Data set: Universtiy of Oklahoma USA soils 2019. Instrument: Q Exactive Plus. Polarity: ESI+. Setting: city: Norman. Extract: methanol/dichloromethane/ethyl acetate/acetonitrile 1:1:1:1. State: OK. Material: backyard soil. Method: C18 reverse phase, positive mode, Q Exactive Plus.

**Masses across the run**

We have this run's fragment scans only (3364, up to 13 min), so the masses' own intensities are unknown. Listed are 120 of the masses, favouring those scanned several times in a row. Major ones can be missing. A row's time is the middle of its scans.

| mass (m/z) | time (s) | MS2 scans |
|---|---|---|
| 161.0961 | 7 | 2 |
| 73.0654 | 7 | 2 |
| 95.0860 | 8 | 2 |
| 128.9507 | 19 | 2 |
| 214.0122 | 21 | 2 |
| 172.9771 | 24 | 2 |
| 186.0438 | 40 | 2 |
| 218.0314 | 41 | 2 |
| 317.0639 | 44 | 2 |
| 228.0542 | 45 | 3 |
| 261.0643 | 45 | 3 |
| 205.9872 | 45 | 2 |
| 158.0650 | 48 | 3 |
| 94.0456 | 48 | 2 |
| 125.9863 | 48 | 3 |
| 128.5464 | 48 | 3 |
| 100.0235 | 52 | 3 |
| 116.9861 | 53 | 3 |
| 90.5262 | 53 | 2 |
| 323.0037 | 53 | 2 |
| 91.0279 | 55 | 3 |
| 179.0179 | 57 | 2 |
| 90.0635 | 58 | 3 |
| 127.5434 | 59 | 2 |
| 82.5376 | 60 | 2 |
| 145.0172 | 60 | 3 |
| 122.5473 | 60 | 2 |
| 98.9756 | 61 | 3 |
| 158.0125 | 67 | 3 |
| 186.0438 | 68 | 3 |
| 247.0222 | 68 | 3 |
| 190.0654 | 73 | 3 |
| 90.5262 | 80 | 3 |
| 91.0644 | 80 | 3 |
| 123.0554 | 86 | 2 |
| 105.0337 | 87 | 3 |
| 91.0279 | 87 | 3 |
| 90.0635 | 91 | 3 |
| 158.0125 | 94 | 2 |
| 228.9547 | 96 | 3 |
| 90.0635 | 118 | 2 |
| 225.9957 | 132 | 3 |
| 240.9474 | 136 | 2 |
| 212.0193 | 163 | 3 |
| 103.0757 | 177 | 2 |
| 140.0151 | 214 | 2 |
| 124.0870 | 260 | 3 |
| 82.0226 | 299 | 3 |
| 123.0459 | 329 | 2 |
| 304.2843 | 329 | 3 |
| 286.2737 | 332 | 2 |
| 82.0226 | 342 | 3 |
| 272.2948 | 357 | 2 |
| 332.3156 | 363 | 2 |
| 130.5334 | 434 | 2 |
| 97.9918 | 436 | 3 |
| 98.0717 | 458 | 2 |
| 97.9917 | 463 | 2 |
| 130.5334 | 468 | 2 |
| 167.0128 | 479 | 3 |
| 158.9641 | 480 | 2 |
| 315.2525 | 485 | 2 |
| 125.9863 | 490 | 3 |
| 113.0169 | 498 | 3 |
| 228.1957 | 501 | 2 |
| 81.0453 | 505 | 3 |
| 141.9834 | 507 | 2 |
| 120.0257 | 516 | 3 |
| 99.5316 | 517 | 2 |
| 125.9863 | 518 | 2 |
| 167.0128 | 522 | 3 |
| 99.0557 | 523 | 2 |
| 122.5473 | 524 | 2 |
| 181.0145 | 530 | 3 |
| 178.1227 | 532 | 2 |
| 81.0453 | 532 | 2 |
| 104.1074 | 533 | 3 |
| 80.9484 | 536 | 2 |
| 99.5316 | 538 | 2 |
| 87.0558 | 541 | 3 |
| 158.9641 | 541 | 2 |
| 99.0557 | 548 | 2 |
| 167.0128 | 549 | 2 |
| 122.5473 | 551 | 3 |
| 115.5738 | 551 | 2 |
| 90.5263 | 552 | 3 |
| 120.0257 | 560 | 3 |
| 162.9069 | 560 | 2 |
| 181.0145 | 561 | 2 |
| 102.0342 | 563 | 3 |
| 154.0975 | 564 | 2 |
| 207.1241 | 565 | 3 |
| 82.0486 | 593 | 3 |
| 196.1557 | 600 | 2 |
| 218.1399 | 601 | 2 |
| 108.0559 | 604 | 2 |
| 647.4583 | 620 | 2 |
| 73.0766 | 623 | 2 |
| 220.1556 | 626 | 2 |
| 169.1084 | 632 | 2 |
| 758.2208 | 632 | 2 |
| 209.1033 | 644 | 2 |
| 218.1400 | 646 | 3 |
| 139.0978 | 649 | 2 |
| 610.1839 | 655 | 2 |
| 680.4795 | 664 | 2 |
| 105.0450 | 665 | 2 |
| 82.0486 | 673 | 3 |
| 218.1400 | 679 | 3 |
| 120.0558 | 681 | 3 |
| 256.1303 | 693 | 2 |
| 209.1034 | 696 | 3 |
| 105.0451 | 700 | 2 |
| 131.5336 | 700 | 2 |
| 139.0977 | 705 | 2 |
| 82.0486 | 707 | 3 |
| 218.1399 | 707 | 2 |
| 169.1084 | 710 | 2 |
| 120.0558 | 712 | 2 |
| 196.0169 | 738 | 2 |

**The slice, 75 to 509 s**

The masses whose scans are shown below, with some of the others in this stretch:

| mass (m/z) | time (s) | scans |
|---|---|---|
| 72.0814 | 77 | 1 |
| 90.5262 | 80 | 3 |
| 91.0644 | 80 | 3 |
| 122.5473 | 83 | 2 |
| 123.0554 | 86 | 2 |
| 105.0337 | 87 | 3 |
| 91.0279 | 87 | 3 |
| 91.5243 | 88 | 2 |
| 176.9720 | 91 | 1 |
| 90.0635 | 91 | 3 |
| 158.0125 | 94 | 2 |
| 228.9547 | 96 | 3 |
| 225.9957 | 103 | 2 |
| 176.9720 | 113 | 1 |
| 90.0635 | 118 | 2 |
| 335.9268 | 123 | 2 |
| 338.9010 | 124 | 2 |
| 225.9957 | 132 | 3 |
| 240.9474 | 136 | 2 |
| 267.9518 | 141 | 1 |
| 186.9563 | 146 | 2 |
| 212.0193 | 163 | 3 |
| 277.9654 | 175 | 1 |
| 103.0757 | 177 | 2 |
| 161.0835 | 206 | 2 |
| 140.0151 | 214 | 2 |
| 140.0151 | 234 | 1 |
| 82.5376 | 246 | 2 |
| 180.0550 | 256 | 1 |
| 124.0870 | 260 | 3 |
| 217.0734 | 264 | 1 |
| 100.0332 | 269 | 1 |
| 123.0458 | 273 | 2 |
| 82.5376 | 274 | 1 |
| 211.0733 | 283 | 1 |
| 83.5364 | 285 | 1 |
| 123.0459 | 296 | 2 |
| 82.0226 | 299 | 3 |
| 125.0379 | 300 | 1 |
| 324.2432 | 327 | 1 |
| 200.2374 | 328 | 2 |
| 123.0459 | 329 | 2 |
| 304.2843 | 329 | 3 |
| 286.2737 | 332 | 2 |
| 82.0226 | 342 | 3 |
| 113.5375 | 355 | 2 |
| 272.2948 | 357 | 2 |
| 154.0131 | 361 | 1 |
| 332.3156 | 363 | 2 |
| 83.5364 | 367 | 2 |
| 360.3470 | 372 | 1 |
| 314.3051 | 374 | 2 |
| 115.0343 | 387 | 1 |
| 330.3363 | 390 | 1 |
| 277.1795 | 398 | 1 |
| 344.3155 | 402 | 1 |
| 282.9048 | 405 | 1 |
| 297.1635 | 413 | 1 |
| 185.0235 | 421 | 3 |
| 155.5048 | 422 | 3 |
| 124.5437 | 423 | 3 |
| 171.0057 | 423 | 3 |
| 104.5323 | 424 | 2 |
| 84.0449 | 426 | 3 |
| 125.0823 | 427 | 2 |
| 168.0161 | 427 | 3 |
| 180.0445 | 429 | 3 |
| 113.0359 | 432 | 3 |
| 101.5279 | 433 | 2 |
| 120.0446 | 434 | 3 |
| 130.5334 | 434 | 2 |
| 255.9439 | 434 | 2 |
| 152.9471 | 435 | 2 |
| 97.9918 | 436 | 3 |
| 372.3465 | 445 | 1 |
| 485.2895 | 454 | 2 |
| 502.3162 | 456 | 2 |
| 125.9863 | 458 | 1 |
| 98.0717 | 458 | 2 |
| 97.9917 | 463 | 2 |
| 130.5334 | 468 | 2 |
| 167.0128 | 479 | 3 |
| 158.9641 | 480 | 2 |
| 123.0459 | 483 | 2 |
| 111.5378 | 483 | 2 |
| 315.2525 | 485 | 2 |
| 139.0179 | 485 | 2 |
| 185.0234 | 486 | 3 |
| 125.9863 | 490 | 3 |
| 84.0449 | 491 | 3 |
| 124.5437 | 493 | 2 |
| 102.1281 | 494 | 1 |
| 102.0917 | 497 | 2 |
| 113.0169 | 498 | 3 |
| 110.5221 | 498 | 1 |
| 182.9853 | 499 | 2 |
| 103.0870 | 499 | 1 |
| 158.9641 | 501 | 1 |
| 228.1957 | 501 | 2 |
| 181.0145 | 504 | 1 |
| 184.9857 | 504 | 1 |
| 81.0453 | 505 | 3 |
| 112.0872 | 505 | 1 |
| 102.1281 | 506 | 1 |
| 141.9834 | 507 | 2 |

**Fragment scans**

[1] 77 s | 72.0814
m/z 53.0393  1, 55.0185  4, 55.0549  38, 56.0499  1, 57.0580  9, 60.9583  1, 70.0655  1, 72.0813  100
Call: Composition C4H10N+; not identified further. Confidence 1.00.
Fragment ions: 72.0813 C4H10N+ (precursor); 55.0549 C4H7+

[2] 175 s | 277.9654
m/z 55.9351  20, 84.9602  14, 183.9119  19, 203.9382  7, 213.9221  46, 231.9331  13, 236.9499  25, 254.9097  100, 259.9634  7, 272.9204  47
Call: Reads as inorganic or metal-containing ion. Confidence 0.80.

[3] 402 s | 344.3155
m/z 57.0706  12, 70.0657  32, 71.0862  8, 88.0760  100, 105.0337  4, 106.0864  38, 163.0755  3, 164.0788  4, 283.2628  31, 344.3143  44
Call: [M+H]+ of C20H41NO3; a weak lead is N,N-bis(2-hydroxyethyl)hexadecanamide, CCCCCCCCCCCCCCCC(=O)N(CCO)CCO or something close to it. Confidence 0.64. Likely class: Fatty Acyls.
Fragment ions: 344.3143 C20H42NO3+ (precursor); 283.2628 C18H35O2+; 106.0864 C4H12NO2+; 88.0760 C4H10NO+; 71.0862 C5H11+; 70.0657 C4H8N+; 57.0706 C4H9+

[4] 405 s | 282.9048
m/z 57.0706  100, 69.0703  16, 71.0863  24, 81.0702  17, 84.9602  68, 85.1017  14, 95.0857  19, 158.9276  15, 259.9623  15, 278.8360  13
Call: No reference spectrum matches. Formula: undetermined. Small ions: 81.0702 C6H9+, 71.0863 C5H11+, 69.0703 C5H9+, 57.0706 C4H9+.

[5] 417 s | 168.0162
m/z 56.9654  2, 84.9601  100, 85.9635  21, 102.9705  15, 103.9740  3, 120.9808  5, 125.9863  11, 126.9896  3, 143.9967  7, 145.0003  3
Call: Reads as inorganic or metal-containing ion. Confidence 0.80.

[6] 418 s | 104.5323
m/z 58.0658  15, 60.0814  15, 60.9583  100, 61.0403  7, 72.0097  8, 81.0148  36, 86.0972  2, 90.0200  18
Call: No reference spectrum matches. Formula: undetermined.

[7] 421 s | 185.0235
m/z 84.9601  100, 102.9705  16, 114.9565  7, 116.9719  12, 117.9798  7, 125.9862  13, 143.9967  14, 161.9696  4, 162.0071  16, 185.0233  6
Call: Probably not a sample metabolite as such: calcium adduct ion, CaC5H9N2O3+. Confidence 0.93.

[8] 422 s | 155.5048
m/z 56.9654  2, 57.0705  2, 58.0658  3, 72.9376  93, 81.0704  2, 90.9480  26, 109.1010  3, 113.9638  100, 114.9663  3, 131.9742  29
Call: Reads as inorganic or metal-containing ion. Confidence 0.80.

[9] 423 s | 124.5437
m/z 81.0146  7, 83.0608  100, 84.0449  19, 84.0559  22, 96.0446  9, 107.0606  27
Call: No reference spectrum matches. Formula: undetermined.

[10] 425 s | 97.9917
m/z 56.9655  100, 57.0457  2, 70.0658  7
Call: Reads as inorganic or metal-containing ion. A better scan would help confirm this. Confidence 0.73.

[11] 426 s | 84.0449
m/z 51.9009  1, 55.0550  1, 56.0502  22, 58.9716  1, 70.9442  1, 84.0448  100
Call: Best ion formula, uncertain: C4H6NO+. Confidence 0.57.
Fragment ions: 84.0448 C4H6NO+ (precursor); 56.0502 C3H6N+

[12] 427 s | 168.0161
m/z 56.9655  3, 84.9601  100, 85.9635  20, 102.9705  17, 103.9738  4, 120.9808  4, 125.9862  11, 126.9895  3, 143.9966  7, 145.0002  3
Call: Reads as inorganic or metal-containing ion. Confidence 0.80.

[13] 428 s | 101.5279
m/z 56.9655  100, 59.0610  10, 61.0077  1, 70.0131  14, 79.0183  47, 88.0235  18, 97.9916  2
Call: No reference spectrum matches. Formula: undetermined.

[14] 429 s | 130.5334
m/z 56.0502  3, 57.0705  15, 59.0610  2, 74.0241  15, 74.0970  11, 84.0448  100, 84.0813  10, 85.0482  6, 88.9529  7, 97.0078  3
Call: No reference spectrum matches. Formula: undetermined.

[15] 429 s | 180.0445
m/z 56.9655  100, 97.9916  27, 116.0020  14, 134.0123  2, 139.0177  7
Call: Probably not a sample metabolite as such: calcium adduct ion, CaC6H10N3O+. Confidence 0.90.

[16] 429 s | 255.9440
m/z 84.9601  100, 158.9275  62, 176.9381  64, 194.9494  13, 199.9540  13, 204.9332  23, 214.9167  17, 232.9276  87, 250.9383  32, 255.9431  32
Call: Reads as inorganic or metal-containing ion. Confidence 0.80.

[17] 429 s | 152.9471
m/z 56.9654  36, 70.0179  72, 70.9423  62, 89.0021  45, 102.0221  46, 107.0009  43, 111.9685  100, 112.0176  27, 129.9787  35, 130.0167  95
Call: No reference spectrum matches. Formula: undetermined.

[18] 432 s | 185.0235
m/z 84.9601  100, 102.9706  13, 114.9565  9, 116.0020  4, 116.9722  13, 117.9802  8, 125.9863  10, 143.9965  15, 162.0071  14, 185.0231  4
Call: Probably not a sample metabolite as such: calcium adduct ion, CaC5H9N2O3+. Confidence 0.93.

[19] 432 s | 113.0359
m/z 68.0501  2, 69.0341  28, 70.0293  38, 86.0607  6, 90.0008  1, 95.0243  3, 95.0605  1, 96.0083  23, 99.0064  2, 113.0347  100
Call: [M+H]+ of C4H4N2O2; best candidate, uncertain: Uracil, O=c1cc[nH]c(=O)[nH]1. Confidence 0.52.
Fragment ions: 113.0347 C4H5N2O2+ (precursor); 96.0083 C4H2NO2+; 95.0243 C4H3N2O+; 70.0293 C3H4NO+
Ranked candidates for C4H4N2O2 [M+H]+: Uracil, O=c1cc[nH]c(=O)[nH]1 (52%); not listed (48%)

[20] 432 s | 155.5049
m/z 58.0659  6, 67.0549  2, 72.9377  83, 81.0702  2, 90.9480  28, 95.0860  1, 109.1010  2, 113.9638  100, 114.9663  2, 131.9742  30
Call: Reads as inorganic or metal-containing ion. Confidence 0.80.

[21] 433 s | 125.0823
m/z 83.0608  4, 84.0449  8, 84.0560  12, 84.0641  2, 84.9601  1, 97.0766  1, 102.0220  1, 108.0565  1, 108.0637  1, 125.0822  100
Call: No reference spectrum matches. Formula: undetermined. Small ions: 97.0766 C5H9N2+, 84.0449 C4H6NO+, 83.0608 C4H7N2+. Often a marker: 84.0449 (glutamate or glutamine fragment); isomers are possible.

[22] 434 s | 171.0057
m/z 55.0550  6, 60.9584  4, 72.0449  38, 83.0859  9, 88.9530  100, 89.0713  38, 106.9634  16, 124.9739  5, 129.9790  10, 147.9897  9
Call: Composition C8H4NaO3+; not identified further. Another ion of the same compound would help confirm this. Much of the strong signal is not assigned to this ion.

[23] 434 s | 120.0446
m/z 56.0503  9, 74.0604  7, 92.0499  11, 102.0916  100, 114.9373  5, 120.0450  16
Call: Best ion formula, uncertain: C7H6NO+. The call may need more than this one scan.

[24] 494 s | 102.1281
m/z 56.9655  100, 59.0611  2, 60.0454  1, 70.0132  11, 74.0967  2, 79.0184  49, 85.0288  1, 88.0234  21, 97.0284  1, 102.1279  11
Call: Best ion formula, uncertain: C6H16N+. The call may need more than this one scan. Much of the strong signal is not assigned to this ion.

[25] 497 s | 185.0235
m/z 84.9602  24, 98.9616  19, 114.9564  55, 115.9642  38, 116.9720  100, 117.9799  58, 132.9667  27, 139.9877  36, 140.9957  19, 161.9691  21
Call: Reads as inorganic or metal-containing ion. Confidence 0.80.

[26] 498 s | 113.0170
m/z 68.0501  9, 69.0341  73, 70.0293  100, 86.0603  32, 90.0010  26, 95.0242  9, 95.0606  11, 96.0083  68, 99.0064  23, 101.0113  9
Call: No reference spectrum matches. Formula: undetermined.

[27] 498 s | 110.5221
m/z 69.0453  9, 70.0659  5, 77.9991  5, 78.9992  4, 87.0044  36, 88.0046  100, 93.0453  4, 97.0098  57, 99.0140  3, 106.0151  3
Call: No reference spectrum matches. Formula: undetermined.

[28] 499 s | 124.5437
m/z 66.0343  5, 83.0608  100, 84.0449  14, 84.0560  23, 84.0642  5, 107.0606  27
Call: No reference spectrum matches. Formula: undetermined.

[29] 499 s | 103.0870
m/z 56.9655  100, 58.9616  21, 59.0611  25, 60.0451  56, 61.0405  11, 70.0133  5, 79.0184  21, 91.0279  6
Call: Best ion formula, uncertain: C4H11N2O+. A better scan would help confirm this. Much of the strong signal is not assigned to this ion.

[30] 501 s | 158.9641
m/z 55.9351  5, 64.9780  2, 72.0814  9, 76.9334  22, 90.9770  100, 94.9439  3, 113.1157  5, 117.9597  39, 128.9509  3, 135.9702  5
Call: Reads as salt cluster ion. Confidence 0.80.

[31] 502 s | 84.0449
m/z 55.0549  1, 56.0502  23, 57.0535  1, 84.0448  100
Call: C4H6NO+; most likely C4H5NO as [M+H]+. No structure assigned. A better scan would help confirm this. Confidence 0.78.
Fragment ions: 84.0448 C4H6NO+ (precursor); 56.0502 C3H6N+

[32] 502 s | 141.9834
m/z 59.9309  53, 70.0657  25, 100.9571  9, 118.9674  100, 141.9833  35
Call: Reads as inorganic or metal-containing ion. A better scan would help confirm this. Confidence 0.65.

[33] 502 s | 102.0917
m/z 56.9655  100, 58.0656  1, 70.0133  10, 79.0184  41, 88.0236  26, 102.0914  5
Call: Best ion formula, uncertain: C5H12NO+. Another ion of the same compound would help confirm this. Much of the strong signal is not assigned to this ion.

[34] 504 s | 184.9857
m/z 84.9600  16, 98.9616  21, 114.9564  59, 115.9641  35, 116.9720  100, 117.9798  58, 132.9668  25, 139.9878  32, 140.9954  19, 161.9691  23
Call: Reads as inorganic or metal-containing ion. Confidence 0.80.

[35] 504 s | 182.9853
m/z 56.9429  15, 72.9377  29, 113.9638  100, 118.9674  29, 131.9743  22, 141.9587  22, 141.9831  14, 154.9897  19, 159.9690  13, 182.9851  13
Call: Reads as inorganic or metal-containing ion. Confidence 0.80.

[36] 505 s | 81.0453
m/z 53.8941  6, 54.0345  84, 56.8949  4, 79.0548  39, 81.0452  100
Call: C4H5N2+; most likely C4H4N2 as [M+H]+. No structure assigned. A better scan would help confirm this. Confidence 0.84.
Fragment ions: 81.0452 C4H5N2+ (precursor); 54.0345 C3H4N+
Ranked candidates for C4H4N2 [M+H]+: Pyridazine, c1ccnnc1 (41%); Pyrimidine, c1cncnc1 (8%); Pyrazine, c1cnccn1 (6%); not listed (45%)

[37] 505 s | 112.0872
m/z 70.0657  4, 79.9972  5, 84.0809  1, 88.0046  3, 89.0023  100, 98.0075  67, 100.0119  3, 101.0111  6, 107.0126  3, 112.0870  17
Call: C5H10N3+; most likely C5H9N3 as [M+H]+. No structure assigned. Much of the strong signal is not assigned to this ion.

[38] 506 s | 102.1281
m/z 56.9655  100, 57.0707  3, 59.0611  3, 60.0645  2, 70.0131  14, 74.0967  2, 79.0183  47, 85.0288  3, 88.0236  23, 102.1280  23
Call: Best ion formula, uncertain: C6H16N+. The call may need more than this one scan. Much of the strong signal is not assigned to this ion.

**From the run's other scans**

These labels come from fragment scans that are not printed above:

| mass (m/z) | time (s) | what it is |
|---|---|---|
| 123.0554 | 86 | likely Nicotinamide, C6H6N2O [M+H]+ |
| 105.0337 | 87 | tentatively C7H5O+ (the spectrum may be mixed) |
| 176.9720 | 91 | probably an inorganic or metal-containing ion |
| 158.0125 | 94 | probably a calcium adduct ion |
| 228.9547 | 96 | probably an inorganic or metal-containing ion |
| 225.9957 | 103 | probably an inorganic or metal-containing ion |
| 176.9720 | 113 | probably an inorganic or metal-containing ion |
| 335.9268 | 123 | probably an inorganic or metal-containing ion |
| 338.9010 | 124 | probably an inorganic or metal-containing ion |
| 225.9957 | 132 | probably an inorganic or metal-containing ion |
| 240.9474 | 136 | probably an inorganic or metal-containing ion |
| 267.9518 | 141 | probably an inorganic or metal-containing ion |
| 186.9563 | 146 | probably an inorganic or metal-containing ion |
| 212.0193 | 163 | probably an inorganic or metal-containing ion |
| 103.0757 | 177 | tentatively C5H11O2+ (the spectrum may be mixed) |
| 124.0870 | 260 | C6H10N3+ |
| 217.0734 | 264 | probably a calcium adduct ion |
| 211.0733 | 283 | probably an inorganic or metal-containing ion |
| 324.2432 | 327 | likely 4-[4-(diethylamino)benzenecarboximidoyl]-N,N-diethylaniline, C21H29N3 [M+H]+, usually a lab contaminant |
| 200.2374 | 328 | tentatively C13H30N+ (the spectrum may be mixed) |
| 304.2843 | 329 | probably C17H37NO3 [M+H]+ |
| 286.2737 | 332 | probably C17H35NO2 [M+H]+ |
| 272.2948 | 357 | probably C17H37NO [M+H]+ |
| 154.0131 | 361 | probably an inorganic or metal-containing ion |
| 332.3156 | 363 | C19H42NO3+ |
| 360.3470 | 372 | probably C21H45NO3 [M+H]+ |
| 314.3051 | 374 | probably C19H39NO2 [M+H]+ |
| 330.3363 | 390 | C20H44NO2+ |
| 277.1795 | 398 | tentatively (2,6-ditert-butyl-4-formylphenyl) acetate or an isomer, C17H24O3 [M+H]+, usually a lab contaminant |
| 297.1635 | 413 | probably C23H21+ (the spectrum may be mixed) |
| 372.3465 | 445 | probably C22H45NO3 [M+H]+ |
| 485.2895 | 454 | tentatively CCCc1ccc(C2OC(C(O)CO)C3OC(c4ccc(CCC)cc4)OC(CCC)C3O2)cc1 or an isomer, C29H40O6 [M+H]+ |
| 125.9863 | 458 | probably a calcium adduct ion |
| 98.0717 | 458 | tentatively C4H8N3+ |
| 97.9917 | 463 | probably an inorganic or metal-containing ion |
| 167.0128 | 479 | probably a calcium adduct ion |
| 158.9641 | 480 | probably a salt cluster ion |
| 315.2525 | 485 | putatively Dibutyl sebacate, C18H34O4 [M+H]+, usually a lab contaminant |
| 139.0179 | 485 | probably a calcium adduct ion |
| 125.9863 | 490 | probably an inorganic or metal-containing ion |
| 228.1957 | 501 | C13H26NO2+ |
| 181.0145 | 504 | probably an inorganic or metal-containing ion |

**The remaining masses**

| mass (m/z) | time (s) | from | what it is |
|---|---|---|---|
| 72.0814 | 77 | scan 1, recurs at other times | C4H10N+ (perhaps background, or a peak's tail) |
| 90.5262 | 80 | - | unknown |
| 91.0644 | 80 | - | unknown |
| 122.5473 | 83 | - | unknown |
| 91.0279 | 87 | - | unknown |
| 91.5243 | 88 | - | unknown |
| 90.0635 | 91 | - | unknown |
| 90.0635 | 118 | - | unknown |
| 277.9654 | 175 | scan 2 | probably an inorganic or metal-containing ion |
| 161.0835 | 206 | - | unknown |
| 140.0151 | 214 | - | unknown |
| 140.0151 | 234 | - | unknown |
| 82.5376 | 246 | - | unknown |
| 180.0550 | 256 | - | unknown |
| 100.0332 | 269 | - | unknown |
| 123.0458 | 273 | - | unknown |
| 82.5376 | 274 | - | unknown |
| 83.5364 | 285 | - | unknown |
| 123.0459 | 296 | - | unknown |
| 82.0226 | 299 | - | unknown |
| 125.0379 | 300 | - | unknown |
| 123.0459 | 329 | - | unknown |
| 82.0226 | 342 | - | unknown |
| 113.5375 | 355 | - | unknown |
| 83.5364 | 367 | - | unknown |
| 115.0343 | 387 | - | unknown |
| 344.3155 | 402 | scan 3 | tentatively N,N-bis(2-hydroxyethyl)hexadecanamide or an isomer, C20H41NO3 [M+H]+, usually a lab contaminant |
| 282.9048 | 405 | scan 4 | unknown |
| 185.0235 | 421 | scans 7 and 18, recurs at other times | probably a calcium adduct ion (perhaps background, or a peak's tail) |
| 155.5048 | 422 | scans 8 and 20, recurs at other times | probably an inorganic or metal-containing ion (perhaps background, or a peak's tail) |
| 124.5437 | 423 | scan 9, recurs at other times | unknown (perhaps background, or a peak's tail) |
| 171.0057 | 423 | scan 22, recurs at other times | probably C8H4NaO3+ (the spectrum may be mixed) (perhaps background, or a peak's tail) |
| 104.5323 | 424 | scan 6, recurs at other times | unknown (perhaps background, or a peak's tail) |
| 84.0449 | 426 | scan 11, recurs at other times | tentatively C4H6NO+ (perhaps background, or a peak's tail) |
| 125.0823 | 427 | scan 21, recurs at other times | unknown (perhaps background, or a peak's tail) |
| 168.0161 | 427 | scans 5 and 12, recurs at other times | probably an inorganic or metal-containing ion (perhaps background, or a peak's tail) |
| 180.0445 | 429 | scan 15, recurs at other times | probably a calcium adduct ion (perhaps background, or a peak's tail) |
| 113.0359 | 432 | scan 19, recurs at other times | tentatively Uracil, C4H4N2O2 [M+H]+ (perhaps background, or a peak's tail) |
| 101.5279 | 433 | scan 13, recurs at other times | unknown (perhaps background, or a peak's tail) |
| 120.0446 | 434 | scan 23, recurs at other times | tentatively C7H6NO+ (perhaps background, or a peak's tail) |
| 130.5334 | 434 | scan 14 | unknown |
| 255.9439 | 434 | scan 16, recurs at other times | probably an inorganic or metal-containing ion (perhaps background, or a peak's tail) |
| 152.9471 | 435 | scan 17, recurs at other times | unknown (perhaps background, or a peak's tail) |
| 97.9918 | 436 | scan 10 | probably an inorganic or metal-containing ion |
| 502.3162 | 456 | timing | probably [M+NH4]+ of the molecule that gives 485.2895 (C29H40O6) |
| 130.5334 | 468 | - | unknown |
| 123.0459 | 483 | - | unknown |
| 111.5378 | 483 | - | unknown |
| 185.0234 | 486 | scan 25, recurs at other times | probably an inorganic or metal-containing ion (perhaps background, or a peak's tail) |
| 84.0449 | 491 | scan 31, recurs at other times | probably C4H5NO [M+H]+ (perhaps background, or a peak's tail) |
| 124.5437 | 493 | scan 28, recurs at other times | unknown (perhaps background, or a peak's tail) |
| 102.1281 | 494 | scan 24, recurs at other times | tentatively C6H16N+ (the spectrum may be mixed) (perhaps background, or a peak's tail) |
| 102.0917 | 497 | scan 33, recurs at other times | tentatively C5H12NO+ (the spectrum may be mixed) (perhaps background, or a peak's tail) |
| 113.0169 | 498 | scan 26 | unknown |
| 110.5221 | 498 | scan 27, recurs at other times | unknown (perhaps background, or a peak's tail) |
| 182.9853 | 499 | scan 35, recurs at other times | probably an inorganic or metal-containing ion (perhaps background, or a peak's tail) |
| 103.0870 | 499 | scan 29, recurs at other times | tentatively C4H11N2O+ (the spectrum may be mixed) (perhaps background, or a peak's tail) |
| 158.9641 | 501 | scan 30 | probably a salt cluster ion |
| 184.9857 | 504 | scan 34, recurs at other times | probably an inorganic or metal-containing ion (perhaps background, or a peak's tail) |
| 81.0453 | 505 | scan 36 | probably C4H4N2 [M+H]+ |
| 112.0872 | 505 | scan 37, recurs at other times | probably C5H9N3 [M+H]+ (the spectrum may be mixed) (perhaps background, or a peak's tail) |
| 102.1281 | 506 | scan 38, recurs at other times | tentatively C6H16N+ (the spectrum may be mixed) (perhaps background, or a peak's tail) |
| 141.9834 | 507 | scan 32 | probably an inorganic or metal-containing ion |

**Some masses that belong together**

- At 454 s, 2 masses probably come from one molecule, tentatively CCCc1ccc(C2OC(C(O)CO)C3OC(c4ccc(CCC)cc4)OC(CCC)C3O2)cc1 or an isomer (C29H40O6): 485.2895 [M+H]+ and 502.3162 [M+NH4]+.